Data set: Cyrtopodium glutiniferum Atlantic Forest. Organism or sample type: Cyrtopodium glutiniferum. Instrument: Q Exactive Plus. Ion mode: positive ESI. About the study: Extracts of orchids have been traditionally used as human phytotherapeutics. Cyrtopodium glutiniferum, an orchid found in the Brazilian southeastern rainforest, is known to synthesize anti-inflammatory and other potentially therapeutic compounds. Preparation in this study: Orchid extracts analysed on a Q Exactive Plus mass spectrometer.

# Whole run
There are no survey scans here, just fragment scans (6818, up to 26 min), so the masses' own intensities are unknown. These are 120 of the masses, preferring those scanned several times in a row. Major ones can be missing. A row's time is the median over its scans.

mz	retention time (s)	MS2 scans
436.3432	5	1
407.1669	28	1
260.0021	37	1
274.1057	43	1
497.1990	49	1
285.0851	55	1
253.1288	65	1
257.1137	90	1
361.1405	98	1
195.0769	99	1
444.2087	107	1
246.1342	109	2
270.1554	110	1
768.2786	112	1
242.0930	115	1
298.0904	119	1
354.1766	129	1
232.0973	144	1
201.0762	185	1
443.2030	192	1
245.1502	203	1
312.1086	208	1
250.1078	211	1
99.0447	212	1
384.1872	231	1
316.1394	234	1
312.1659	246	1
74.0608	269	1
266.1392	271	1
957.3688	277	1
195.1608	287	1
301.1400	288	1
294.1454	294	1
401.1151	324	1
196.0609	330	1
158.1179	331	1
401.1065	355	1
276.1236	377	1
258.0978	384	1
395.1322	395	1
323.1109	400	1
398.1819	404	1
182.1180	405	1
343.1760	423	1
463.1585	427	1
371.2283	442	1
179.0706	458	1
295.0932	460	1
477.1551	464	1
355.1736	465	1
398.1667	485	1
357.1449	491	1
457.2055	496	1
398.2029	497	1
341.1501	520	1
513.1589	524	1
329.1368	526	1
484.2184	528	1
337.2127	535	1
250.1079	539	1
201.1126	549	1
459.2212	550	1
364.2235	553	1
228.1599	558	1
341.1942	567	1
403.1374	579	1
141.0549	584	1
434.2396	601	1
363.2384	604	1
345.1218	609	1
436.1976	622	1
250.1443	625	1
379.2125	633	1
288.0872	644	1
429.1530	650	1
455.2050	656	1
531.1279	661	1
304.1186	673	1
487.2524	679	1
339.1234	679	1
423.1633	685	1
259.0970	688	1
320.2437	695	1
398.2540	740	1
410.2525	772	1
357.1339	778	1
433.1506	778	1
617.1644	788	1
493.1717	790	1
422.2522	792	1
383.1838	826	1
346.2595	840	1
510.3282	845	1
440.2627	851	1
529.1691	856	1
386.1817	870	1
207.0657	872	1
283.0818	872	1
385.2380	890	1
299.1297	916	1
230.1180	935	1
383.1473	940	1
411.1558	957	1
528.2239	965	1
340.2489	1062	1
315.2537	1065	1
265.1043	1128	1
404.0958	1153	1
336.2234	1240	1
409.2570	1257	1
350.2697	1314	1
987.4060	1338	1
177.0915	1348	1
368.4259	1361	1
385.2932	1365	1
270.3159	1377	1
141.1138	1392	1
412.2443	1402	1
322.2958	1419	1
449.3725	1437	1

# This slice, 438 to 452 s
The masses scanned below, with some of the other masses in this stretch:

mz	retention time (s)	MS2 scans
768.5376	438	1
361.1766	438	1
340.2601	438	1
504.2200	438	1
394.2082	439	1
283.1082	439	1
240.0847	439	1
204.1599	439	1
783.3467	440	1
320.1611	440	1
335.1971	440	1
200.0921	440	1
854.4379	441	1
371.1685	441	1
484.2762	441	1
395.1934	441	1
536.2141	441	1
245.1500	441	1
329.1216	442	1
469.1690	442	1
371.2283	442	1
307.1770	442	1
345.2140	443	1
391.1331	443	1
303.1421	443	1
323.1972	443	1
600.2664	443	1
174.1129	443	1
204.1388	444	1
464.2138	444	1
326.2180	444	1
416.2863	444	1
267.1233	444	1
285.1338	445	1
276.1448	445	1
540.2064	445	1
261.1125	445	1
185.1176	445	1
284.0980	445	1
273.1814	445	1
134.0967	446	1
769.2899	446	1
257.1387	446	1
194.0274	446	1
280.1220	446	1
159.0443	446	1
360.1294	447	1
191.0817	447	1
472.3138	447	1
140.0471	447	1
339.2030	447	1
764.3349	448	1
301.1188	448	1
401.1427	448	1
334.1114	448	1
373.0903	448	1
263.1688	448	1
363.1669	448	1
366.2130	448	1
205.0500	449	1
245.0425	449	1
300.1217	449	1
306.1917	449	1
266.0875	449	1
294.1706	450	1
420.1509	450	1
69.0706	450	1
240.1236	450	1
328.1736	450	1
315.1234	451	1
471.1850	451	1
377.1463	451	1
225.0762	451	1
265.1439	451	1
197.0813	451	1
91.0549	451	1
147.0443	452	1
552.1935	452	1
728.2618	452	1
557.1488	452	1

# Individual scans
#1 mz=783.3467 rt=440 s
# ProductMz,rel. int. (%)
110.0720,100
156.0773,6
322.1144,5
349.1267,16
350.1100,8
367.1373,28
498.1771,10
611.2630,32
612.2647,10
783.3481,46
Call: Ion formula probably C32H51N10O11S+.
Peak assignments: 783.3481: C32H51N10O11S+ precursor; 611.2630: C25H39N8O8S+; 156.0773: C6H10N3O2+; 110.0720: C5H8N3+

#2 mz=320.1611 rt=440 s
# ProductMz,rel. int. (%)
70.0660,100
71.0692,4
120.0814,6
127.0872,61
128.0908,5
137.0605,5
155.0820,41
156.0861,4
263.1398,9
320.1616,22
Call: [M+H]+ of C16H21N3O4; probably Gly-Pro-Phe, NCC(=O)N1CCCC1C(=O)NC(Cc1ccccc1)C(=O)O or a near isomer. Class: Polypeptides.
Peak assignments: 320.1616: C16H22N3O4+ precursor; 263.1398: C14H19N2O3+ (C2H3NO lost); 155.0820: C7H11N2O2+; 137.0605: C8H9O2+; 127.0872: C6H11N2O+; 120.0814: C8H10N+; 70.0660: C4H8N+

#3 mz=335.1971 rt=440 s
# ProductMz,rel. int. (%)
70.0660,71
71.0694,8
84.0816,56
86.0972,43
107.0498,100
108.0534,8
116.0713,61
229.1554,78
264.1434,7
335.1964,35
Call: C18H27N2O4+; most likely C18H26N2O4 as [M+H]+. No structure assigned. Class: Carboxylic acids and derivatives.
Peak assignments: 335.1964: C18H27N2O4+ precursor; 229.1554: C11H21N2O3+; 116.0713: C5H10NO2+; 107.0498: C7H7O+; 86.0972: C5H12N+; 84.0816: C5H10N+; 70.0660: C4H8N+

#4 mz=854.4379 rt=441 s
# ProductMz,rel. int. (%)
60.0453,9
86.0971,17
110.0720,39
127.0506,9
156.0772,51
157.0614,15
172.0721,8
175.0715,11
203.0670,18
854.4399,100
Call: Ion formula probably C36H60N11O13+.
Peak assignments: 854.4399: C36H60N11O13+ precursor; 203.0670: C7H11N2O5+; 175.0715: C6H11N2O4+; 172.0721: C6H10N3O3+; 157.0614: C6H9N2O3+; 156.0772: C6H10N3O2+; 127.0506: C5H7N2O2+; 110.0720: C5H8N3+; 86.0971: C5H12N+; 60.0453: C2H6NO+

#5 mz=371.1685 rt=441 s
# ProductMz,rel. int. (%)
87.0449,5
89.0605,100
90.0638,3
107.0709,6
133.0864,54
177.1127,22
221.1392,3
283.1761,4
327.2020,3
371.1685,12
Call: C16H28NaO8+; most likely C16H28O8 as [M+Na]+. No structure assigned. Another ion of the same compound would help confirm this.
Peak assignments: 371.1685: C16H28NaO8+ precursor; 177.1127: C8H17O4+; 133.0864: C6H13O3+; 107.0709: C4H11O3+; 89.0605: C4H9O2+; 87.0449: C4H7O2+

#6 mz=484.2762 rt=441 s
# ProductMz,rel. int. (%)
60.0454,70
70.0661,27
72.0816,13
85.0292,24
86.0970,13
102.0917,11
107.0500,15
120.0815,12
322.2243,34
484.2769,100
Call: Ion formula probably C21H42NO11+.
Peak assignments: 484.2769: C21H42NO11+ precursor; 322.2243: C15H32NO6+; 120.0815: C8H10N+; 107.0500: C7H7O+; 102.0917: C5H12NO+; 86.0970: C5H12N+; 85.0292: C4H5O2+; 72.0816: C4H10N+; 70.0661: C4H8N+; 60.0454: C2H6NO+

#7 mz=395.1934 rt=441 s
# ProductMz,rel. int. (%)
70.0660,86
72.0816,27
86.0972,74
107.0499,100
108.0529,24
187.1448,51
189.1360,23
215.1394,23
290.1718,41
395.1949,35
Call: C18H27N4O6+; most likely C18H26N4O6 as [M+H]+. No structure assigned. This scan alone may not settle the call.
Peak assignments: 395.1949: C18H27N4O6+ precursor; 290.1718: C12H24N3O5+; 215.1394: C10H19N2O3+; 189.1360: C7H17N4O2+; 187.1448: C9H19N2O2+; 107.0499: C7H7O+; 86.0972: C5H12N+; 72.0816: C4H10N+; 70.0660: C4H8N+

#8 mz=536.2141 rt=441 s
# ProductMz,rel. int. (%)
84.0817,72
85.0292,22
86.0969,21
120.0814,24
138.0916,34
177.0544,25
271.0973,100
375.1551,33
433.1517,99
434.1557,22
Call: Ion formula probably C26H34NO11+.
Peak assignments: 433.1517: C22H25O9+; 375.1551: C16H25NO9+•; 271.0973: C16H15O4+; 85.0292: C4H5O2+

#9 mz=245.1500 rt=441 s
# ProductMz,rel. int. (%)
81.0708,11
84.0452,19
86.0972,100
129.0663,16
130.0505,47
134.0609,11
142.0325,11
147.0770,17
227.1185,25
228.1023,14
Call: [M+H]+ of C11H20N2O4; probably hexanoylglutamine, CCCCCC(=O)NC(CCC(N)=O)C(=O)O or a near isomer. Class: Carboxylic acids and derivatives.
Ranked candidates for C11H20N2O4 [M+H]+: hexanoylglutamine, CCCCCC(=O)NC(CCC(N)=O)C(=O)O: 0.32; isocaproylglutamine, CC(C)CCC(=O)NC(CCC(N)=O)C(=O)O: 0.27; something else: 0.41
Peak assignments: 147.0770: C5H11N2O3+ (C6H10O lost); 134.0609: C8H8NO+; 130.0505: C5H8NO3+; 129.0663: C5H9N2O2+; 86.0972: C5H12N+; 84.0452: C4H6NO+; 81.0708: C6H9+

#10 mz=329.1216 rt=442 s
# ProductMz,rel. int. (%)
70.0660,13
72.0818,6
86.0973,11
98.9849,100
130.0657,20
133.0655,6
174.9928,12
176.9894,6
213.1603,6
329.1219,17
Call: Low-mass fragments fit 130.0657 C9H8N+, 86.0973 C5H12N+. Commonly read as 130.0657 (indole methylene), though other structures fit.

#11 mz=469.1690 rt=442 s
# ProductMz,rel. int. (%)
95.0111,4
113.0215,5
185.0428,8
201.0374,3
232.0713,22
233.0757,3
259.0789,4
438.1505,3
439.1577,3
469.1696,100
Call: [M+Na]+ of C20H30O11; a weak lead is COc1cc(C=CCO)cc(OC)c1OC(CO)COC1OC(CO)C(O)C(O)C1O or something close to it. Class: Organooxygen compounds.
Peak assignments: 469.1696: C20H30NaO11+ precursor; 232.0713: C11H13NaO4+•; 201.0374: C6H10NaO6+; 185.0428: C6H10NaO5+; 113.0215: C3H6NaO3+; 95.0111: C3H4NaO2+

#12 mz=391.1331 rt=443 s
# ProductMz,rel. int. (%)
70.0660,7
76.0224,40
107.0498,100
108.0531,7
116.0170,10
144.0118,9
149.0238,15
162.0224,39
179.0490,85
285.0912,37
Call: C19H23N2O5S+; most likely C19H22N2O5S as [M+H]+. No structure assigned. Class: Carboxylic acids and derivatives.
Peak assignments: 285.0912: C12H17N2O4S+; 179.0490: C5H11N2O3S+; 162.0224: C5H8NO3S+; 149.0238: C8H5O3+; 144.0118: C5H6NO2S+; 116.0170: C4H6NOS+; 107.0498: C7H7O+; 76.0224: C2H6NS+; 70.0660: C4H8N+

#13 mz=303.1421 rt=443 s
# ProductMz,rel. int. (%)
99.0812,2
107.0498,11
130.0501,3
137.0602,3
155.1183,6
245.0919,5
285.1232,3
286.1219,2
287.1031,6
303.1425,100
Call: Low-mass fragments fit 155.1183 C8H15N2O+, 130.0501 C5H8NO3+, 107.0498 C7H7O+, 99.0812 C6H11O+.

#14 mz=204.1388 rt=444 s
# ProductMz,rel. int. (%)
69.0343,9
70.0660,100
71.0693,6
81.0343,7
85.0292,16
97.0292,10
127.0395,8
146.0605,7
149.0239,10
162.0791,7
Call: C13H18NO+; most likely C13H17NO as [M+H]+. No structure assigned.
Peak assignments: 146.0605: C9H8NO+ (C4H10 lost); 81.0343: C5H5O+; 70.0660: C4H8N+; 69.0343: C4H5O+

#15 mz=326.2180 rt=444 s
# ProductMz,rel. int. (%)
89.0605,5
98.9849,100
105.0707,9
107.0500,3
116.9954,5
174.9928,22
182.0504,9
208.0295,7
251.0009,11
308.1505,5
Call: Low-mass fragments fit 105.0707 C8H9+, 89.0605 C4H9O2+.

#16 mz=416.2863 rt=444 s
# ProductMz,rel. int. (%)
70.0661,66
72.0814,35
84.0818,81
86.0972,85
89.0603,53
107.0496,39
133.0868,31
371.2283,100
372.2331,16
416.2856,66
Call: Low-mass fragments fit 133.0868 C6H13O3+, 107.0496 C7H7O+, 89.0603 C4H9O2+, 86.0972 C5H12N+, 72.0814 C4H10N+. Commonly read as 133.0868 (polyethylene glycol unit), 89.0603 (polyethylene glycol unit), 86.0972 (leucine or isoleucine immonium), though other structures fit.

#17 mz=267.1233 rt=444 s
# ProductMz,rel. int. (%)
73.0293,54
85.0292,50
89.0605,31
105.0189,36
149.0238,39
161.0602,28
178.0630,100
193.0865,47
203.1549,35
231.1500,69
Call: C14H19O5+; most likely C14H18O5 as [M+H]+. No structure assigned.
Peak assignments: 193.0865: C11H13O3+ (C3H6O2 lost); 178.0630: C10H10O3+•; 161.0602: C10H9O2+; 149.0238: C8H5O3+; 105.0189: C3H5O4+; 89.0605: C4H9O2+; 85.0292: C4H5O2+; 73.0293: C3H5O2+

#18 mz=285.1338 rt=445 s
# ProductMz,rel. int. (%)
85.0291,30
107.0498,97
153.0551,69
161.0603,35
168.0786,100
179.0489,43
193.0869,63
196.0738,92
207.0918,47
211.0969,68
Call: Candidate ion formulas, none certain: C14H21O6+ 0.69. Top candidate: [M+H]+ of C14H20O6. Assuming C14H21O6+: peaks explained: 211.0969 C11H15O4+, 193.0869 C11H13O3+, 153.0551 C8H9O3+, 107.0498 C7H7O+, 85.0291 C4H5O2+.

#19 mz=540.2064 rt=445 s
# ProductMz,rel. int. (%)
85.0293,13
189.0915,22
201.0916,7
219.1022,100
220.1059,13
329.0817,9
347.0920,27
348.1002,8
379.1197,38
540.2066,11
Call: C23H35NNaO12+; most likely C23H35NO12 as [M+Na]+. No structure assigned. Another ion of the same compound would help confirm this.
Peak assignments: 540.2066: C23H35NNaO12+ precursor; 219.1022: C13H15O3+; 201.0916: C13H13O2+; 189.0915: C12H13O2+; 85.0293: C4H5O2+

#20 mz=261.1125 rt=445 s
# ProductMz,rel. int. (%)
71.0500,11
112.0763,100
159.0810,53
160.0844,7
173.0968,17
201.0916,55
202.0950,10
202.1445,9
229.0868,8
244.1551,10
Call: The ion is C15H17O4+.
Peak assignments: 229.0868: C14H13O3+ (CH4O lost); 201.0916: C13H13O2+ (C2H4O2 lost); 173.0968: C12H13O+ (C3H4O3 lost); 159.0810: C11H11O+; 71.0500: C4H7O+

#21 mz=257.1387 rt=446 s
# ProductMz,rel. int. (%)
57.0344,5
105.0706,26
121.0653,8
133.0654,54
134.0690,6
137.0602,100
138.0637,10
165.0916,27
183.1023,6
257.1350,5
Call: [M+H]+ of C13H20O5; best candidate, uncertain: 2-[4-(3-Hydroxypropyl)-2-methoxyphenoxy]-1,3-propanediol, COc1cc(CCCO)ccc1OC(CO)CO. Class: Phenol ethers.
Ranked candidates for C13H20O5 [M+H]+: 2-[4-(3-Hydroxypropyl)-2-methoxyphenoxy]-1,3-propanediol, COc1cc(CCCO)ccc1OC(CO)CO: 0.63; something else: 0.37
Peak assignments: 183.1023: C10H15O3+ (C3H6O2 lost); 165.0916: C10H13O2+ (C3H8O3 lost); 137.0602: C8H9O2+; 133.0654: C9H9O+; 121.0653: C8H9O+; 105.0706: C8H9+; 57.0344: C3H5O+

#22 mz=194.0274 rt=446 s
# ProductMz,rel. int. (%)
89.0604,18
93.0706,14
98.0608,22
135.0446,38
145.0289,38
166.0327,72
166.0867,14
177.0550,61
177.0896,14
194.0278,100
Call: Precursor loses CO to 166.0327.

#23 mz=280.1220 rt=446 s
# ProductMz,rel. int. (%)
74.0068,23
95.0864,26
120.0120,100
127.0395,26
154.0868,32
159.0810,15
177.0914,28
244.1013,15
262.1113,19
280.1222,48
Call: Ion formula probably C11H22NO5S+.
Peak assignments: 280.1222: C11H22NO5S+ precursor; 262.1113: C11H20NO4S+ (H2O lost); 244.1013: C11H18NO3S+ (2 H2O lost); 177.0914: C11H13O2+; 154.0868: C8H12NO2+; 127.0395: C6H7O3+; 120.0120: C3H6NO2S+; 95.0864: C7H11+; 74.0068: C2H4NS+

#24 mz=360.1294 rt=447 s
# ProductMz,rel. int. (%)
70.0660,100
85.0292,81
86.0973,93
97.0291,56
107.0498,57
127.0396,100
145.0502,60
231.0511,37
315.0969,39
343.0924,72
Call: Ion formula probably C15H22NO9+.
Peak assignments: 315.0969: C13H17NO8+•; 231.0511: C9H11O7+; 145.0502: C6H9O4+; 127.0396: C6H7O3+; 107.0498: C7H7O+; 97.0291: C5H5O2+; 85.0292: C4H5O2+

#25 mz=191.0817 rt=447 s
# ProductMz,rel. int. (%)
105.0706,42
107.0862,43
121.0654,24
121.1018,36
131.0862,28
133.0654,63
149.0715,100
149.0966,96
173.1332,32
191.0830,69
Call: Ion formula probably C10H11N2O2+.
Peak assignments: 191.0830: C10H11N2O2+ precursor; 149.0715: C8H9N2O+ (C2H2O lost); 133.0654: C9H9O+ (CH2N2O lost); 121.0654: C8H9O+ (C2H2N2O lost); 107.0862: C8H11+ (C2N2O2 lost); 105.0706: C8H9+ (C2H2N2O2 lost)

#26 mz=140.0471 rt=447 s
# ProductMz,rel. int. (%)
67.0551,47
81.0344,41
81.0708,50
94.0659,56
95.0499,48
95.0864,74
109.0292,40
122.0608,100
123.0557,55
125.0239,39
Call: Low-mass fragments fit 125.0239 C6H5O3+, 109.0292 C6H5O2+, 95.0499 C6H7O+.

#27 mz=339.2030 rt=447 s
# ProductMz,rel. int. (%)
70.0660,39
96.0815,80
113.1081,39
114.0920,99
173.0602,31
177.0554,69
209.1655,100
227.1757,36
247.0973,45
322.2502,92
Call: Low-mass fragments fit 114.0920 C6H12NO+, 113.1081 C6H13N2+, 96.0815 C6H10N+.

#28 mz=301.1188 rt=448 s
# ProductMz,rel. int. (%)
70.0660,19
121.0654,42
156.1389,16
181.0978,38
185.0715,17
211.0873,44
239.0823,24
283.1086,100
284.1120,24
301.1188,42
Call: C16H17N2O4+; most likely C16H16N2O4 as [M+H]+. No structure assigned.
Ranked candidates for C16H16N2O4 [M+H]+: 3,4,5-trihydroxy-1-(9H-pyrido[3,4-b]indol-1-yl)pentan-1-one, O=C(CC(O)C(O)CO)c1nccc2c1[nH]c1ccccc12: 0.13; something else: 0.87
Peak assignments: 301.1188: C16H17N2O4+ precursor; 283.1086: C16H15N2O3+ (H2O lost); 239.0823: C14H11N2O2+ (C2H6O2 lost); 211.0873: C13H11N2O+ (C3H6O3 lost); 185.0715: C11H9N2O+; 181.0978: C9H13N2O2+; 121.0654: C8H9O+; 70.0660: C4H8N+

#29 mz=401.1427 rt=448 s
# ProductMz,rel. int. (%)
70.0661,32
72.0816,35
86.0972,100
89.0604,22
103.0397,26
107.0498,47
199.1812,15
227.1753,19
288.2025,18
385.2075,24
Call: Low-mass fragments fit 107.0498 C7H7O+, 103.0397 C4H7O3+, 89.0604 C4H9O2+, 86.0972 C5H12N+, 72.0816 C4H10N+. Commonly read as 89.0604 (polyethylene glycol unit), 86.0972 (leucine or isoleucine immonium), though other structures fit.

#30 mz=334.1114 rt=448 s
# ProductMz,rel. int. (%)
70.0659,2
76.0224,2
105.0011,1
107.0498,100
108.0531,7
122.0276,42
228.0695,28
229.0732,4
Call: C17H20NO4S+; most likely C17H19NO4S as [M+H]+. No structure assigned. Class: Carboxylic acids and derivatives.
Peak assignments: 228.0695: C10H14NO3S+; 122.0276: C3H8NO2S+; 107.0498: C7H7O+

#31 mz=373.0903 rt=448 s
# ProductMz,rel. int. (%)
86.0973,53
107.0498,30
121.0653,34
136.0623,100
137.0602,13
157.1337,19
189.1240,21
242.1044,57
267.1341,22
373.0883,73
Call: Low-mass fragments fit 136.0623 C5H6N5+, 121.0653 C8H9O+, 107.0498 C7H7O+, 86.0973 C5H12N+. Commonly read as 136.0623 (protonated adenine), 86.0973 (leucine or isoleucine immonium), though other structures fit.

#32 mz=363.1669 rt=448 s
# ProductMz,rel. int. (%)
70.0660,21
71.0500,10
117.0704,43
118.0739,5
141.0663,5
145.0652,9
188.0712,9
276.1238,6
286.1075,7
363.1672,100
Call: C17H23N4O5+; most likely C17H22N4O5 as [M+H]+. No structure assigned.
Peak assignments: 363.1672: C17H23N4O5+ precursor; 286.1075: C14H14N4O3+•; 276.1238: C15H18NO4+ (C2H5N3O lost); 188.0712: C11H10NO2+; 145.0652: C10H9O+; 141.0663: C6H9N2O2+; 117.0704: C9H9+; 71.0500: C4H7O+; 70.0660: C4H8N+

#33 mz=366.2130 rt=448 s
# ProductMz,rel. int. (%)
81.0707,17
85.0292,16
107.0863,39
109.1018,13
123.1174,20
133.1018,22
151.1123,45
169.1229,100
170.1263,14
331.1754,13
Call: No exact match. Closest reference: 2-(hydroxymethyl)-6-(6-hydroxy-6-methyl-3-propan-2-ylcyclohex-3-en-1-yl)oxyoxane-3,4,5-triol, CC(C)C1=CCC(C)(O)C(OC2OC(CO)C(O)C(O)C2O)C1 ([M+NH4]+ 350.2173), shifted by +15.9949 (+O). Formula C16H28O8, [M+NH4]+. The scaffold is a hypothesis.
Peak assignments: 169.1229: C10H17O2+; 151.1123: C10H15O+; 109.1018: C8H13+; 107.0863: C8H11+; 85.0292: C4H5O2+; 81.0707: C6H9+

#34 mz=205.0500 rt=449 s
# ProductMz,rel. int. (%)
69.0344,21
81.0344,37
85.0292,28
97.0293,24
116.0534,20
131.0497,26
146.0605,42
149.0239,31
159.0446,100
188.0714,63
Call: The ion is C11H9O4+.
Peak assignments: 159.0446: C10H7O2+ (CH2O2 lost); 149.0239: C8H5O3+ (C3H4O lost); 131.0497: C9H7O+ (C2H2O3 lost); 97.0293: C5H5O2+; 85.0292: C4H5O2+; 81.0344: C5H5O+; 69.0344: C4H5O+

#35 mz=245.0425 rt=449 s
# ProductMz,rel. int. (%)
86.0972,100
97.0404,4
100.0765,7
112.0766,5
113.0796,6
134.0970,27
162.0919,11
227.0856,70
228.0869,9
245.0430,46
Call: Low-mass fragments fit 112.0766 C6H10NO+, 100.0765 C5H10NO+.

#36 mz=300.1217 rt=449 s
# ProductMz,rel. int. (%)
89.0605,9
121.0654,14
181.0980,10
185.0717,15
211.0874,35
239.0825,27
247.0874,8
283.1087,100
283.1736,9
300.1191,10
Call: Low-mass fragments fit 121.0654 C8H9O+, 89.0605 C4H9O2+.

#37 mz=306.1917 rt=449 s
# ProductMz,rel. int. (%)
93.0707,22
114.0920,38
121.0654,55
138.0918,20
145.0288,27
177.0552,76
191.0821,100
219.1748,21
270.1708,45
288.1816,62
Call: Ion formula probably C14H28NO6+.
Peak assignments: 288.1816: C14H26NO5+ (H2O lost); 270.1708: C14H24NO4+ (2 H2O lost); 145.0288: C9H5O2+; 138.0918: C8H12NO+; 121.0654: C8H9O+; 114.0920: C6H12NO+; 93.0707: C7H9+

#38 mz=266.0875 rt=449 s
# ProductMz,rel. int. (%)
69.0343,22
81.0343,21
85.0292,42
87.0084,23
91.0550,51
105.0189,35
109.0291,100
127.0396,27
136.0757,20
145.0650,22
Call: C9H16NO8+; most likely C9H15NO8 as [M+H]+. No structure assigned. This scan alone may not settle the call.
Peak assignments: 136.0757: C8H10NO+; 127.0396: C6H7O3+; 109.0291: C6H5O2+; 105.0189: C3H5O4+; 91.0550: C7H7+; 87.0084: C3H3O3+; 85.0292: C4H5O2+; 81.0343: C5H5O+; 69.0343: C4H5O+

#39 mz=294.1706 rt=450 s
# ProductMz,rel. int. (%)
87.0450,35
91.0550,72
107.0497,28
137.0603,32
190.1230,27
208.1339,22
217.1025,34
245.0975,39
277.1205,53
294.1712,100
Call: Ion formula probably C16H24NO4+.
Peak assignments: 294.1712: C16H24NO4+ precursor; 208.1339: C12H18NO2+ (C4H6O2 lost); 190.1230: C12H16NO+; 137.0603: C8H9O2+; 107.0497: C7H7O+; 91.0550: C7H7+; 87.0450: C4H7O2+

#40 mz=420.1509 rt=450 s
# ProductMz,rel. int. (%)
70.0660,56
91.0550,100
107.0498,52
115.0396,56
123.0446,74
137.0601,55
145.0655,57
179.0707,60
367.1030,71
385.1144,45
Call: The ion is C17H26NO11+.
Peak assignments: 385.1144: C17H21O10+ (H2O + NH3 lost); 179.0707: C10H11O3+; 145.0655: C10H9O+; 137.0601: C8H9O2+; 123.0446: C7H7O2+; 115.0396: C5H7O3+; 107.0498: C7H7O+; 91.0550: C7H7+

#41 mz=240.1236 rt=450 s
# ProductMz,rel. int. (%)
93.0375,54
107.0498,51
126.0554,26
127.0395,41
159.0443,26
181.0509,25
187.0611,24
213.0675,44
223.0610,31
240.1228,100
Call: Precursor loses C3H9N to 181.0509. Low-mass fragments fit 127.0395 C6H7O3+, 126.0554 C6H8NO2+, 107.0498 C7H7O+.

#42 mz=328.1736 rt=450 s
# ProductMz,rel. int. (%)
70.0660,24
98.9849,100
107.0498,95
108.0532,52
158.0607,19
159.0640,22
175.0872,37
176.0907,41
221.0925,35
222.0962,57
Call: Low-mass fragments fit 107.0498 C7H7O+.

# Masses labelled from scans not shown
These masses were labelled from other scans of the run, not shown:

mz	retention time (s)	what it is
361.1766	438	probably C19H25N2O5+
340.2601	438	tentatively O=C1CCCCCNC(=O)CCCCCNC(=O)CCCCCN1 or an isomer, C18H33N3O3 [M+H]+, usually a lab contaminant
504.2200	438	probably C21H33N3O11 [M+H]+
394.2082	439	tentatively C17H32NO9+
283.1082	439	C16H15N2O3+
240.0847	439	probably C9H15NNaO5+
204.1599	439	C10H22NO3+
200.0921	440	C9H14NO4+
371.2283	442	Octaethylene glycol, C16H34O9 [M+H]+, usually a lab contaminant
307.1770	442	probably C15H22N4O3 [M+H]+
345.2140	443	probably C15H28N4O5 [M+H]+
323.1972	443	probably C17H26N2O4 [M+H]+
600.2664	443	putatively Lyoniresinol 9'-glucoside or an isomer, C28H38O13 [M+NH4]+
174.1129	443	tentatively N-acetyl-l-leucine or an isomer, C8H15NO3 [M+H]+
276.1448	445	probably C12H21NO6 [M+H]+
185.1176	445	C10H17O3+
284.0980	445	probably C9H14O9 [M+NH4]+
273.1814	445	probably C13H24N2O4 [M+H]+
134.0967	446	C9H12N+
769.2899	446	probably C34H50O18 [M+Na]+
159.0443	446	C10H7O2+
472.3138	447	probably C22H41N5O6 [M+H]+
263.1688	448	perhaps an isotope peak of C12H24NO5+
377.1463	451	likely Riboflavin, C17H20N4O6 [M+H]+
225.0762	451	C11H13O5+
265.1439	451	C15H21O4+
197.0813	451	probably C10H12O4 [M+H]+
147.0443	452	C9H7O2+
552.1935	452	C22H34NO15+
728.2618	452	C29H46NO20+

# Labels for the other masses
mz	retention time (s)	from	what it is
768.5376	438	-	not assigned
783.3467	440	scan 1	tentatively C32H51N10O11S+
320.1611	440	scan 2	likely Gly-Pro-Phe or an isomer, C16H21N3O4 [M+H]+
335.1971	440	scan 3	probably C18H26N2O4 [M+H]+
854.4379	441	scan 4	tentatively C36H60N11O13+
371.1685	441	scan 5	probably C16H28O8 [M+Na]+
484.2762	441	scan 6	tentatively C21H42NO11+
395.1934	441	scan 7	probably C18H26N4O6 [M+H]+
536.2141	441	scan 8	tentatively C26H34NO11+
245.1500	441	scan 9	likely hexanoylglutamine or an isomer, C11H20N2O4 [M+H]+
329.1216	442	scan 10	not assigned
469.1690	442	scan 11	tentatively COc1cc(C=CCO)cc(OC)c1OC(CO)COC1OC(CO)C(O)C(O)C1O or an isomer, C20H30O11 [M+Na]+
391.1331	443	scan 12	probably C19H22N2O5S [M+H]+
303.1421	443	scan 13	not assigned
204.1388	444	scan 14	probably C13H17NO [M+H]+
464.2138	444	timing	probably [M+NH4]+ of the molecule that gives 469.1690 (C20H30O11)
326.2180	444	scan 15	not assigned
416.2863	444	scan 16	not assigned
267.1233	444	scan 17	probably C14H18O5 [M+H]+
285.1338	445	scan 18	not assigned
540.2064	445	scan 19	probably C23H35NO12 [M+Na]+
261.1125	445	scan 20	C15H17O4+
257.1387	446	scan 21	tentatively 2-[4-(3-Hydroxypropyl)-2-methoxyphenoxy]-1,3-propanediol, C13H20O5 [M+H]+
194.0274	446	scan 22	not assigned
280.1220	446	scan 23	tentatively C11H22NO5S+
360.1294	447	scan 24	tentatively C15H22NO9+
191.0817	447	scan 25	tentatively C10H11N2O2+
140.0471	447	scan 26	not assigned
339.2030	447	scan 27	not assigned
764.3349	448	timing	probably [M+NH4]+ of the molecule that gives 769.2899 (C34H50O18)
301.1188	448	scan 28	probably C16H16N2O4 [M+H]+
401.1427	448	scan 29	not assigned
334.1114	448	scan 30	probably C17H19NO4S [M+H]+
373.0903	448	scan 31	not assigned
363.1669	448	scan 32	probably C17H22N4O5 [M+H]+
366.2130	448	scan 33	probably C16H28O8 [M+NH4]+
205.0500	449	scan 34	C11H9O4+
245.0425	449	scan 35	not assigned
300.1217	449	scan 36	not assigned
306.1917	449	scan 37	tentatively C14H28NO6+
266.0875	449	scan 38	probably C9H15NO8 [M+H]+
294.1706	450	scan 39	tentatively C16H24NO4+
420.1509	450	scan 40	C17H26NO11+
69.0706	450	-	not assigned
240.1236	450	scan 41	not assigned
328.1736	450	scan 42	not assigned
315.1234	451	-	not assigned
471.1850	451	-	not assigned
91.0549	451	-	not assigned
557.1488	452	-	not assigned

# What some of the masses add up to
- At 442 s, 2 masses probably come from one molecule, tentatively COc1cc(C=CCO)cc(OC)c1OC(CO)COC1OC(CO)C(O)C(O)C1O or an isomer (C20H30O11): 469.1690 [M+Na]+ and 464.2138 [M+NH4]+.
- At 446 s, 2 masses probably come from one molecule, C34H50O18: 769.2899 [M+Na]+ and 764.3349 [M+NH4]+.